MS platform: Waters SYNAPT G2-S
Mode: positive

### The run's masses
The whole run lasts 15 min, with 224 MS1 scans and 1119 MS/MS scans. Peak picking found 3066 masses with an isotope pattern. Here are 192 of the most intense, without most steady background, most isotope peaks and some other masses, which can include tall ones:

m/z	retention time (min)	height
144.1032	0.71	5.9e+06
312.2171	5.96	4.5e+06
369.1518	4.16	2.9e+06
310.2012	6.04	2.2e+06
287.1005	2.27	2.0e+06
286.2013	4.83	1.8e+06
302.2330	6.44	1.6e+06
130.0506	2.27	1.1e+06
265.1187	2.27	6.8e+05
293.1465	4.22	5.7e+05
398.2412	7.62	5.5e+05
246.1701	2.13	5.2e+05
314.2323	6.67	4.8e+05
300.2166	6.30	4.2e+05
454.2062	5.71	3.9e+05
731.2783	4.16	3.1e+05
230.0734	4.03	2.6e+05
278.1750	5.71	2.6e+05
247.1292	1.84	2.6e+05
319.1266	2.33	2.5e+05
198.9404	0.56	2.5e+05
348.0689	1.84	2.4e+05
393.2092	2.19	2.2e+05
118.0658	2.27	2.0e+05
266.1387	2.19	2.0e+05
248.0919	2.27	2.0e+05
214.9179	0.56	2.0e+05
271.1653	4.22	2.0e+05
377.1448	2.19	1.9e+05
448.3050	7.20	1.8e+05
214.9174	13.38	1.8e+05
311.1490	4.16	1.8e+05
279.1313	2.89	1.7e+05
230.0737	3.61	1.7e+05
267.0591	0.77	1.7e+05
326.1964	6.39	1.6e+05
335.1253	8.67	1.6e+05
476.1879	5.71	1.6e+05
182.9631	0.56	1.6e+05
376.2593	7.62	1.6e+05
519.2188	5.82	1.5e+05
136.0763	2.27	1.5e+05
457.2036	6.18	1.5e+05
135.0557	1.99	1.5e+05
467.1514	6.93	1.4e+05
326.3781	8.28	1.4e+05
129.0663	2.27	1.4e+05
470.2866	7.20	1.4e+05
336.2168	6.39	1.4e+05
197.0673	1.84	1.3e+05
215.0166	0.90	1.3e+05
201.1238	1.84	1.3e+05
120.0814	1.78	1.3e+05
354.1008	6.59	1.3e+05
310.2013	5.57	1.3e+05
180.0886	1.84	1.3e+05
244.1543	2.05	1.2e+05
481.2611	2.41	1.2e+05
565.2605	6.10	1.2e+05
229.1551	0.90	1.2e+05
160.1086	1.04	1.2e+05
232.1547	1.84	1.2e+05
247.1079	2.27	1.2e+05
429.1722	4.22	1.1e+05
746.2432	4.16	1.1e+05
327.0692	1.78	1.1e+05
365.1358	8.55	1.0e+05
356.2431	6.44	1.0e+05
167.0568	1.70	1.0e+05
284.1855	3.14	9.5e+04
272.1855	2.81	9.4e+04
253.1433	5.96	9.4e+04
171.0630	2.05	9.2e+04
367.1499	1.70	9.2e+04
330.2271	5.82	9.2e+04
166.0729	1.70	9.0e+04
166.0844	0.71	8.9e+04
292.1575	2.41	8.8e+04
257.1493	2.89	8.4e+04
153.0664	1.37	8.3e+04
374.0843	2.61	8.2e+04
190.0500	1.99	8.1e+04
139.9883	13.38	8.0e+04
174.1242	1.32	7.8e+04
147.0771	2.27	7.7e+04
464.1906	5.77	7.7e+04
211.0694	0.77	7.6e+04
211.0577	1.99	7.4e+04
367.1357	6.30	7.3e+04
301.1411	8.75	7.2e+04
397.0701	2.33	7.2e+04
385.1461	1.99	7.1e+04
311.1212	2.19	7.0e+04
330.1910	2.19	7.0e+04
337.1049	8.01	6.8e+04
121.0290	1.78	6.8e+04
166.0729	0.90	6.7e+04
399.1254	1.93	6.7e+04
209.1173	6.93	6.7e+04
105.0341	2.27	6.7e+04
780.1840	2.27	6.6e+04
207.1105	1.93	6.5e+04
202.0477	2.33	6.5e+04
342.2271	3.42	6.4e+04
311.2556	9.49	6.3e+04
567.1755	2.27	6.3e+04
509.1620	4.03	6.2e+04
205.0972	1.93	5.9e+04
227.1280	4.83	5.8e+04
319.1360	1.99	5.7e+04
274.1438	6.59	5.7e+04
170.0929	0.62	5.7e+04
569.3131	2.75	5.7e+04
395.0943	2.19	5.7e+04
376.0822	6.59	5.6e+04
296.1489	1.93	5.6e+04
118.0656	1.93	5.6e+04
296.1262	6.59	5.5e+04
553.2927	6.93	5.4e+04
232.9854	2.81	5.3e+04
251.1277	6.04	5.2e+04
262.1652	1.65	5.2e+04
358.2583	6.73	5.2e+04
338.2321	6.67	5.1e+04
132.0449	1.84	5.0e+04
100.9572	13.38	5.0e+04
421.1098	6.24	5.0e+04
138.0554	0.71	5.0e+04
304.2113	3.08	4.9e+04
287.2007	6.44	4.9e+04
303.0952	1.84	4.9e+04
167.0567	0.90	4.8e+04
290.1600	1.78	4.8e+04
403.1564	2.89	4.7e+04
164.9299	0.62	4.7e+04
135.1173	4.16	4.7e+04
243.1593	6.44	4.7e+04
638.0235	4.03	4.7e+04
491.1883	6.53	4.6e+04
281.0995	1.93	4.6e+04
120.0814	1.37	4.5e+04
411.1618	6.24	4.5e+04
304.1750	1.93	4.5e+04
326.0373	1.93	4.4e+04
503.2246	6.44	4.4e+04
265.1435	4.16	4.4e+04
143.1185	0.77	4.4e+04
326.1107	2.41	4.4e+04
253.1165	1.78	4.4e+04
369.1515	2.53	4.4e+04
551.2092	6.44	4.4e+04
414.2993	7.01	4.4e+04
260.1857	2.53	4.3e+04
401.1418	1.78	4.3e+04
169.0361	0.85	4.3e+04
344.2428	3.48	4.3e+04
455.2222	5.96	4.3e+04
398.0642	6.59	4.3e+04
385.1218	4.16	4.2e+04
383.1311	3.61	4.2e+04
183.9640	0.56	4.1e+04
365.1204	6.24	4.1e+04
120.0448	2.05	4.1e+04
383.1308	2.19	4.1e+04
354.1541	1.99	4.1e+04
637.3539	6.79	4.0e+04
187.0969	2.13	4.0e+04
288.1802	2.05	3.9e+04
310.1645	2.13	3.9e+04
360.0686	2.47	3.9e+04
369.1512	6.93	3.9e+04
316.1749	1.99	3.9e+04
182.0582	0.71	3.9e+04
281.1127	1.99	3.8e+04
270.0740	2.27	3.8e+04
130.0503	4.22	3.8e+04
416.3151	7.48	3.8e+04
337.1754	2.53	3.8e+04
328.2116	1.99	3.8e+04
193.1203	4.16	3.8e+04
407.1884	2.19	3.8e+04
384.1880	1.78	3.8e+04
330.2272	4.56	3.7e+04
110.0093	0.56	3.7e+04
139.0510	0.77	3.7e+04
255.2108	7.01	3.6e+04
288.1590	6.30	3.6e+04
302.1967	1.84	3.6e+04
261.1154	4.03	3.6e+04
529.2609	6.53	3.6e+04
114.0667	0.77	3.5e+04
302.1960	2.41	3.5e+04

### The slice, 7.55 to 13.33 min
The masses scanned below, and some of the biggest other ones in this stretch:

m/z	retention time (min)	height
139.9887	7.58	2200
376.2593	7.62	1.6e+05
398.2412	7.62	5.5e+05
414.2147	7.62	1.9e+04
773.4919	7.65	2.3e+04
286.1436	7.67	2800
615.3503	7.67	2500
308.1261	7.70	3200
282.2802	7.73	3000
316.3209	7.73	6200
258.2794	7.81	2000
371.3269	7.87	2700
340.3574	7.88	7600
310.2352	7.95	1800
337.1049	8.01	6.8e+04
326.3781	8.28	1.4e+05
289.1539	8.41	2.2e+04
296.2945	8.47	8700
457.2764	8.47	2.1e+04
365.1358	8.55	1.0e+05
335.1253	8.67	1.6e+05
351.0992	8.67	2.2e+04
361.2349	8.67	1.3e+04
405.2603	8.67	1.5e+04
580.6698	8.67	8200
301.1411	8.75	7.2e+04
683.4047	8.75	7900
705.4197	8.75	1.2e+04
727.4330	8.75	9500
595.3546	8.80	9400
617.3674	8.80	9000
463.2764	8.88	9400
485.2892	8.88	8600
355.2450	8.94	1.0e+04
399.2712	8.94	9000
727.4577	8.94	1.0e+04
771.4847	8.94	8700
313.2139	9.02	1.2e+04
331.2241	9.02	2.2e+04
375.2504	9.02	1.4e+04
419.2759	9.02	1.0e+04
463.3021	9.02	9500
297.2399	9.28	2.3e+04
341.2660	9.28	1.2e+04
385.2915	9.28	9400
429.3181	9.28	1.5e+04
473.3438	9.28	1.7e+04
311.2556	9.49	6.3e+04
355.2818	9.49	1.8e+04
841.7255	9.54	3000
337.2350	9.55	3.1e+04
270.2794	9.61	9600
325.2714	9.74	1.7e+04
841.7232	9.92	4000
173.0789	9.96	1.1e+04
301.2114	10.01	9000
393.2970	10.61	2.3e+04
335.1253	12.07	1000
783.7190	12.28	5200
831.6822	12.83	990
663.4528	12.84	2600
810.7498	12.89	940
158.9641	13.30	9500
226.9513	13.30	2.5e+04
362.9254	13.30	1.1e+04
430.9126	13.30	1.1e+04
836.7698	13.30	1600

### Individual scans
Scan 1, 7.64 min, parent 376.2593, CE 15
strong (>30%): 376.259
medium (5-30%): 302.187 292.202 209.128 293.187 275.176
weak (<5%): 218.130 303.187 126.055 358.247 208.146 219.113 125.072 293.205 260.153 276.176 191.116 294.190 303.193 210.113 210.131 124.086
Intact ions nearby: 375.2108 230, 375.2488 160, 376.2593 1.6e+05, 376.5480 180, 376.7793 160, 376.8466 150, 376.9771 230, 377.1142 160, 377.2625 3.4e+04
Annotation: [M+H]+ of C21H33N3O3; best candidate, uncertain: CC(C)(C)C(=O)Nc1cc(NC(=O)C(C)(C)C)cc(NC(=O)C(C)(C)C)c1. Confidence 0.70. Likely class: Benzene and substituted derivatives.
Structure candidates for C21H33N3O3 [M+H]+, most likely first: CC(C)(C)C(=O)Nc1cc(NC(=O)C(C)(C)C)cc(NC(=O)C(C)(C)C)c1 0.70 | something else 0.30
Peaks: 376.259 = C21H34N3O3+ (precursor) | 358.247 = C21H32N3O2+ (H2O lost) | 303.193 = C19H27O3+ (C2H7N3 lost) | 302.187 = C17H24N3O2+ (C4H10O lost) | 293.187 = C16H25N2O3+ (C5H9N lost) | 292.202 = C16H26N3O2+ (C5H8O lost) | 276.176 = C20H22N+ | 275.176 = C16H23N2O2+ | 219.113 = C12H15N2O2+ | 218.130 = C12H16N3O+ | 210.113 = C11H16NO3+ | 209.128 = C11H17N2O2+ | 208.146 = C11H18N3O+ | 126.055 = C6H8NO2+ | 125.072 = C6H9N2O+ | 124.086 = C6H10N3+

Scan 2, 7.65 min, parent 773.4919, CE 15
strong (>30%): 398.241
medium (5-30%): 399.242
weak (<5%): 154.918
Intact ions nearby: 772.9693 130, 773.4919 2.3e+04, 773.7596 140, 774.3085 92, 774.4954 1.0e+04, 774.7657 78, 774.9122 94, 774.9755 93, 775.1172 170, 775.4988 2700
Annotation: [2M+Na]+ of C21H33N3O3; best candidate, uncertain: CC(C)(C)C(=O)Nc1cc(NC(=O)C(C)(C)C)cc(NC(=O)C(C)(C)C)c1. Confidence 0.63. Likely class: Benzene and substituted derivatives. This ion alone may not settle the call.

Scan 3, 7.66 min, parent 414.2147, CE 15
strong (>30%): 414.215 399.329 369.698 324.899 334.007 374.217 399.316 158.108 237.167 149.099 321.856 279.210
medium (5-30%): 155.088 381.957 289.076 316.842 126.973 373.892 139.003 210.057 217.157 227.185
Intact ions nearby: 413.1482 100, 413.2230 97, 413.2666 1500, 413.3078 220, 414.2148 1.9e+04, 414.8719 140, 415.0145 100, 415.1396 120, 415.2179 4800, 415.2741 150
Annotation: Appears at about the same time as scan 1, and the two masses fit one molecule, C21H33N3O3, as [M+H]+ there and [M+K]+ here. That would make the ion C21H33KN3O3+.

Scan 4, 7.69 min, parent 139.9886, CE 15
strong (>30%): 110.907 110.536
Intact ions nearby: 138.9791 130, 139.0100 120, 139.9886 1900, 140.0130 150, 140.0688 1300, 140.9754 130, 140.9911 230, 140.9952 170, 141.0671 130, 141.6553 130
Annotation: Likely inorganic or metal-containing ion. A better scan would help confirm this. Confidence 0.78. The spectrum may be mixed.

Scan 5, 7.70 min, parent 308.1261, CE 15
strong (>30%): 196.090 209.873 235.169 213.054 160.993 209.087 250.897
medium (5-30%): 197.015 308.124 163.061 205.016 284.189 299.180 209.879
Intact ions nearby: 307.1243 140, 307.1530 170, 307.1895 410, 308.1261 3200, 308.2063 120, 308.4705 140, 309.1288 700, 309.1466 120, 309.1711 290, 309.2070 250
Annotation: Ion formula probably C17H19NNaO3+. This ion alone may not settle the call. Some main peaks are unassigned, so the spectrum may be mixed.

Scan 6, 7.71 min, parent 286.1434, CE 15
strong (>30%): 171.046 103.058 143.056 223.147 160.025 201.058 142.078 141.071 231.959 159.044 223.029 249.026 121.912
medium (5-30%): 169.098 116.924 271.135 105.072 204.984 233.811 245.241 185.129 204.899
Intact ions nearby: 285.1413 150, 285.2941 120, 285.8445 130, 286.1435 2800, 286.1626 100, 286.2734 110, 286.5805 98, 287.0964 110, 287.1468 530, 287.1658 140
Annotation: Ion formula probably C17H20NO3+. Some main peaks are unassigned, so the spectrum may be mixed.

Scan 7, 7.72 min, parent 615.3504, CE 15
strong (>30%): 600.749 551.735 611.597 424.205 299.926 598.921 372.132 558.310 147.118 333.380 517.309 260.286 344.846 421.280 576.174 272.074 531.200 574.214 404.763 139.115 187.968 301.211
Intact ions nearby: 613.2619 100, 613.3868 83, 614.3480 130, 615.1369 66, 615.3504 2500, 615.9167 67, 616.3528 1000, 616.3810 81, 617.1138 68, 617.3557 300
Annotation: Fragments with one fitting formula: 147.118 C11H15+.

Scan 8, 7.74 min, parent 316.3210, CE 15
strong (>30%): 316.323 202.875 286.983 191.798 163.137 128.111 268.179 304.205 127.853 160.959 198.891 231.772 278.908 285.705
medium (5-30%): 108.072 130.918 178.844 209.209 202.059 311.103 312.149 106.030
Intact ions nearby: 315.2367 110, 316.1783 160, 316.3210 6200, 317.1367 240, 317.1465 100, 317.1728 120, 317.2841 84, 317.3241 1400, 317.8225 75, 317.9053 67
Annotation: Ion formula probably C19H42NO2+. A better scan would help confirm this. Some main peaks are unassigned, so the spectrum may be mixed.

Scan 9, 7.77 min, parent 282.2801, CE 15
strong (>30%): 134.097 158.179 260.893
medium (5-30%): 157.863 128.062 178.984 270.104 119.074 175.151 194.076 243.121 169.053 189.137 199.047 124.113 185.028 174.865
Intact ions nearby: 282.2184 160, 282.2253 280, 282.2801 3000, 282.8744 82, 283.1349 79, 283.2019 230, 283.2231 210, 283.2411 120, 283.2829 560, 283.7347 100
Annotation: Ion formula probably C18H36NO+. A better scan would help confirm this. Some main peaks are unassigned, so the spectrum may be mixed.

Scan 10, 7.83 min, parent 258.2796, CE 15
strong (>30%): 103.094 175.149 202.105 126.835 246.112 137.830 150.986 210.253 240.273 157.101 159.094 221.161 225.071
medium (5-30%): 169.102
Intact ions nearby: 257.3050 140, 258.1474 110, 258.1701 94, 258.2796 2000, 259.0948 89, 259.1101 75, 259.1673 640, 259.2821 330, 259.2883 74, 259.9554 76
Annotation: Ion formula probably C16H36NO+. A better scan would help confirm this. Some main peaks are unassigned, so the spectrum may be mixed.

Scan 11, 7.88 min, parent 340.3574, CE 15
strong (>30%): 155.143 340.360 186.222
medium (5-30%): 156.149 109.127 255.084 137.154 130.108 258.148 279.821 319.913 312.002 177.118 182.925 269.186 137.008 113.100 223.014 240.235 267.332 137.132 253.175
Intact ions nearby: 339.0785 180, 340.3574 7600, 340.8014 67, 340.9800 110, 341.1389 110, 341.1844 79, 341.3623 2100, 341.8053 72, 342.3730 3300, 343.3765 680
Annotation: Ion formula probably C22H46NO+. Confidence 0.57.
Peaks: 340.360 = C22H46NO+ (precursor) | 186.222 = C12H28N+ | 155.143 = C10H19O+ | 137.132 = C10H17+

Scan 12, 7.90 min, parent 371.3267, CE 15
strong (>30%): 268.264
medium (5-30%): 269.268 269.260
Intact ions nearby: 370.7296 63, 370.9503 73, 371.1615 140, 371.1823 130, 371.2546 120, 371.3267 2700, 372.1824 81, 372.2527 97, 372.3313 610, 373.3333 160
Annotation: The ion is C21H43N2O3+. Confidence 0.99. Likely class: Carboxylic acids and derivatives.
Peaks: 269.260 = C16H33N2O+ | 268.264 = C17H34NO+

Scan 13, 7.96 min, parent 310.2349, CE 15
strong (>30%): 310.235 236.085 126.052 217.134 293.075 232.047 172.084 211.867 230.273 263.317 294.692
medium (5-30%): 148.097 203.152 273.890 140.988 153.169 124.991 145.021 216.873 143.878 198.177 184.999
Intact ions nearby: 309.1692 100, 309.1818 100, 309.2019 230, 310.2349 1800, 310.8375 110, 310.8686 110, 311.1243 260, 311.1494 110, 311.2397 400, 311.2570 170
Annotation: Ion formula probably C16H33NNaO3+. This ion alone may not settle the call. Some main peaks are unassigned, so the spectrum may be mixed.

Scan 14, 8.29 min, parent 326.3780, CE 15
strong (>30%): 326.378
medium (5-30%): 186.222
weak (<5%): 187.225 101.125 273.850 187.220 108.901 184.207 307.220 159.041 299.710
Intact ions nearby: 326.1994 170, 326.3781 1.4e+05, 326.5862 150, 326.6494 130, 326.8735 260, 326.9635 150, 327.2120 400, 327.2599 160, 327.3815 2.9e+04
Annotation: Didecyl-dimethylammonium, CCCCCCCCCC[N+](C)(C)CCCCCCCCCC or a close isomer (C22H48N, [M]+). Confidence 0.94. Likely class: Organonitrogen compounds.
Structure candidates for C22H48N [M]+, most likely first: Didecyl-dimethylammonium, CCCCCCCCCC[N+](C)(C)CCCCCCCCCC 0.43 | something else 0.57
Peaks: 326.378 = C22H48N+ (precursor) | 186.222 = C12H28N+ | 184.207 = C12H26N+

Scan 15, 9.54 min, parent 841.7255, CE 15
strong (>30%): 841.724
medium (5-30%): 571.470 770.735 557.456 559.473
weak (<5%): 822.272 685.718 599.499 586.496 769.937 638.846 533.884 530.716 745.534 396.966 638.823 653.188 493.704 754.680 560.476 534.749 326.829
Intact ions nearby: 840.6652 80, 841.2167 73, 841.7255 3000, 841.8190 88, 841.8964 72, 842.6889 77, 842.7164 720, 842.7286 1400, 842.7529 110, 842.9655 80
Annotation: Ion formula probably C54H97O6+.

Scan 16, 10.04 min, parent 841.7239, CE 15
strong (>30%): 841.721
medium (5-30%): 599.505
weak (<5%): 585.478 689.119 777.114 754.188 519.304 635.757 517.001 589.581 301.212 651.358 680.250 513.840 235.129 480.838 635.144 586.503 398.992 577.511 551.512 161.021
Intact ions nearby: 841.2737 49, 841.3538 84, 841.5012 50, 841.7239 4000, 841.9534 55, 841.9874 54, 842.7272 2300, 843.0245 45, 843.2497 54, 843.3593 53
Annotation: Ion formula probably C52H98NaO6+. This spectrum alone may not be enough to confirm it.

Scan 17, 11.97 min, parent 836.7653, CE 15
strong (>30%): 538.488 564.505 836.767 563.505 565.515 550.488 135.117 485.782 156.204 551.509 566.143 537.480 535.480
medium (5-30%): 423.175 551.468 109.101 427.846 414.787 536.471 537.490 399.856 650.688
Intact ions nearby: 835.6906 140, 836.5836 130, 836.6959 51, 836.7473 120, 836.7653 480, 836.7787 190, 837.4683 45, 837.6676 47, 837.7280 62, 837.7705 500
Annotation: Ion formula probably C52H102NO6+. The spectrum may be mixed.

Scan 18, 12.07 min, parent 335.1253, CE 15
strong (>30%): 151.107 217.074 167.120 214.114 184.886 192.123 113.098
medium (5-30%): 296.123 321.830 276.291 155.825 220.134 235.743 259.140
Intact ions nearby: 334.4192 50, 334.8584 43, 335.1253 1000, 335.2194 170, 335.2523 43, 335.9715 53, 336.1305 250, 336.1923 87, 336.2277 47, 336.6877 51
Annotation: Fragments with one fitting formula: 151.107 C5H15N2O3+, 113.098 C7H13O+.

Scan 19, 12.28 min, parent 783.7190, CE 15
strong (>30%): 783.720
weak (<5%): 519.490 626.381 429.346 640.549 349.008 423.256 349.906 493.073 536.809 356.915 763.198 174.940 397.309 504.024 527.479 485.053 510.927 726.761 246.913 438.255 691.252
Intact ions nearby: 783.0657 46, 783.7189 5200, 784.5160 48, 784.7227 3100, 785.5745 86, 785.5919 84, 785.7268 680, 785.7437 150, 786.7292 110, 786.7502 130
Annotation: Ion formula probably C47H95N2O6+. This ion alone may not settle the call.

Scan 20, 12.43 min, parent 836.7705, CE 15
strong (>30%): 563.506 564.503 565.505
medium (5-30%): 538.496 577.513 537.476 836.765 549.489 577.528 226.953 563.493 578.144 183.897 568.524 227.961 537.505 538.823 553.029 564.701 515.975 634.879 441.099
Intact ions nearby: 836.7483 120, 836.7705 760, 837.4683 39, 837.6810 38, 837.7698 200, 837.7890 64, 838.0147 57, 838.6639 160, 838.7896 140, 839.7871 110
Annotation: Ion formula probably C52H102NO6+. Confidence 0.75. Likely class: Glycerolipids.
Peaks: 836.765 = C52H102NO6+ (precursor) | 564.503 = C35H66NO4+ | 563.506 = C36H67O4+ | 549.489 = C35H65O4+

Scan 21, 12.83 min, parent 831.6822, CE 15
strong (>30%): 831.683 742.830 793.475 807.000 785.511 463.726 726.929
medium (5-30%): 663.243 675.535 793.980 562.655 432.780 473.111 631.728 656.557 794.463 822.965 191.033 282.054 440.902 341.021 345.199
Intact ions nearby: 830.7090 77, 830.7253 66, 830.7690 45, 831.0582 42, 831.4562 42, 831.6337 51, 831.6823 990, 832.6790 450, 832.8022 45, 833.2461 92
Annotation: The ion is C50H96KO6+. This ion alone may not settle the call.

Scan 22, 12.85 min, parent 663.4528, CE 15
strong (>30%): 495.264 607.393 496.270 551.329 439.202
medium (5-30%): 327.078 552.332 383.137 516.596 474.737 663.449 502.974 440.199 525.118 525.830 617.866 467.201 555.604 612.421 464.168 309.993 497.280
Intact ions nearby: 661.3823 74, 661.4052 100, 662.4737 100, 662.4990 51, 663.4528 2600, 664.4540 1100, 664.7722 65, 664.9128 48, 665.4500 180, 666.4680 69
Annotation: The ion is C42H64O4P+. Confidence 0.97. Likely class: Organic phosphoric acids and derivatives.
Structure candidates for C42H63O4P [M+H]+, most likely first: Tris(2,4-di-tert-butylphenyl)phosphate, CC(C)(C)c1ccc(OP(=O)(Oc2ccc(C(C)(C)C)cc2C(C)(C)C)Oc2ccc(C(C)(C)C)cc2C(C)(C)C)c(C(C)(C)C)c1 0.37 | tris(2,6-ditert-butylphenyl) phosphate, CC(C)(C)c1cccc(C(C)(C)C)c1OP(=O)(Oc1c(C(C)(C)C)cccc1C(C)(C)C)Oc1c(C(C)(C)C)cccc1C(C)(C)C 0.08 | tris(2,5-ditert-butylphenyl) phosphate, CC(C)(C)c1ccc(C(C)(C)C)c(OP(=O)(Oc2cc(C(C)(C)C)ccc2C(C)(C)C)Oc2cc(C(C)(C)C)ccc2C(C)(C)C)c1 0.04 | something else 0.51
Peaks: 663.449 = C42H64O4P+ (precursor) | 607.393 = C38H56O4P+ (C4H8 lost) | 551.329 = C34H48O4P+ | 497.280 = C30H42O4P+ | 495.264 = C30H40O4P+ | 439.202 = C26H32O4P+

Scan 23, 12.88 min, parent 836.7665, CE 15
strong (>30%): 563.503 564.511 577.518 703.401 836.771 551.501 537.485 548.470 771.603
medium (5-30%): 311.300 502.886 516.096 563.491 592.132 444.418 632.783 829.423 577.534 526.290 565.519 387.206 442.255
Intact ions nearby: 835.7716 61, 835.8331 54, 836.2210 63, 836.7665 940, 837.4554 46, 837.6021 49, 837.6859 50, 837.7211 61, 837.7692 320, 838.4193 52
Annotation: Ion formula probably C52H102NO6+.

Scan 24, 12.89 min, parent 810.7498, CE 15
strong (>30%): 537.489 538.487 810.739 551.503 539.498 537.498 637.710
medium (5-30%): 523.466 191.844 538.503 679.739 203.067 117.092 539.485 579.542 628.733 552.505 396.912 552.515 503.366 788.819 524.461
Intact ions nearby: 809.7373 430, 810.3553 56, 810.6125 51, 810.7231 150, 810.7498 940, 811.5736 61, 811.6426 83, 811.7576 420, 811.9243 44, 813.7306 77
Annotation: The ion is C50H100NO6+.

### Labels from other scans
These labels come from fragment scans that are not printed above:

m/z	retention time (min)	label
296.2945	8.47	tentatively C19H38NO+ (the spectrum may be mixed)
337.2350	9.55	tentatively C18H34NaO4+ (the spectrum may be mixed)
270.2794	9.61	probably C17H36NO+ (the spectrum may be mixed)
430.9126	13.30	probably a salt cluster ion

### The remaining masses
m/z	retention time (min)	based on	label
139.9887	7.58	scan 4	probably an inorganic or metal-containing ion
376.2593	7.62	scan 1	tentatively CC(C)(C)C(=O)Nc1cc(NC(=O)C(C)(C)C)cc(NC(=O)C(C)(C)C)c1, C21H33N3O3 [M+H]+, usually a lab contaminant
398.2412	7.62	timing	probably [M+Na]+ of the molecule that gives 376.2593 (C21H33N3O3), usually a lab contaminant
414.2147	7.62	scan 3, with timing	probably [M+K]+ of the molecule that gives 376.2593 (C21H33N3O3), usually a lab contaminant
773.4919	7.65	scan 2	tentatively CC(C)(C)C(=O)Nc1cc(NC(=O)C(C)(C)C)cc(NC(=O)C(C)(C)C)c1, C21H33N3O3 [2M+Na]+, usually a lab contaminant
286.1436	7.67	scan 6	tentatively C17H20NO3+ (the spectrum may be mixed)
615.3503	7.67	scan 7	no label
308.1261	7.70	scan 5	tentatively C17H19NNaO3+ (the spectrum may be mixed)
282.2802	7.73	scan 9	tentatively C18H36NO+ (the spectrum may be mixed)
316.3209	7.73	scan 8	tentatively C19H42NO2+ (the spectrum may be mixed)
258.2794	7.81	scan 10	tentatively C16H36NO+ (the spectrum may be mixed)
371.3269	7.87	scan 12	C21H43N2O3+
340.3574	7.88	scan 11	tentatively C22H46NO+
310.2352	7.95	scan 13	tentatively C16H33NNaO3+ (the spectrum may be mixed)
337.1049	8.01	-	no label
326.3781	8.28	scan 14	Didecyl-dimethylammonium or an isomer, C22H48N [M]+, usually a lab contaminant
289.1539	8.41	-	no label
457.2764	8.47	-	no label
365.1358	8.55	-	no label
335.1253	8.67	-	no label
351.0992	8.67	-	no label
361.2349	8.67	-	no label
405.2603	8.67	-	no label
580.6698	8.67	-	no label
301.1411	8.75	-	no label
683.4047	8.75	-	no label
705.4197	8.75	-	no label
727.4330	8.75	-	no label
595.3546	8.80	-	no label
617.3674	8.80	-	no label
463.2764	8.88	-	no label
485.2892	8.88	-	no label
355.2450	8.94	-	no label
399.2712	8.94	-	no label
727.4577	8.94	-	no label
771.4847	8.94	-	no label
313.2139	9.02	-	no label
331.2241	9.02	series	likely an ethoxylated polymer, one of a series with steps of C2H4O
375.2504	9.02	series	likely an ethoxylated polymer, one of a series with steps of C2H4O
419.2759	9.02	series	likely an ethoxylated polymer, one of a series with steps of C2H4O
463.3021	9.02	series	likely an ethoxylated polymer, one of a series with steps of C2H4O
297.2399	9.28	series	likely an ethoxylated polymer, one of a series with steps of C2H4O
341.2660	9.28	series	likely an ethoxylated polymer, one of a series with steps of C2H4O
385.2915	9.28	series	likely an ethoxylated polymer, one of a series with steps of C2H4O
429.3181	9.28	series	likely an ethoxylated polymer, one of a series with steps of C2H4O
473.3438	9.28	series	likely an ethoxylated polymer, one of a series with steps of C2H4O
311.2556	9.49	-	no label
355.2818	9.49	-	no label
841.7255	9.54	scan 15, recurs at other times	tentatively C54H97O6+ (perhaps background, or a peak's tail)
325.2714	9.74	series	likely an ethoxylated polymer, one of a series with steps of C2H4O
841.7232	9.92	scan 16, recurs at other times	tentatively C52H98NaO6+ (perhaps background, or a peak's tail)
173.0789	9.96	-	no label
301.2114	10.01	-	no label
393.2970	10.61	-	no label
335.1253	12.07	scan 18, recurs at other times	no label (perhaps background, or a peak's tail)
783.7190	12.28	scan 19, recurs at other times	tentatively C47H95N2O6+ (perhaps background, or a peak's tail)
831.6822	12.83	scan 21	probably C50H96KO6+
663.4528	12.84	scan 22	C42H64O4P+
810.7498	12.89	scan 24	probably C50H100NO6+
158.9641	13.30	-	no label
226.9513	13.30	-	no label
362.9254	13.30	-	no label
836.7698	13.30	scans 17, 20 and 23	tentatively C52H102NO6+ (the spectrum may be mixed)

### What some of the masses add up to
- At 7.62 min, 3 masses probably come from one molecule, tentatively CC(C)(C)C(=O)Nc1cc(NC(=O)C(C)(C)C)cc(NC(=O)C(C)(C)C)c1 (C21H33N3O3), usually a lab contaminant: 376.2593 [M+H]+, 398.2412 [M+Na]+ and 414.2147 [M+K]+.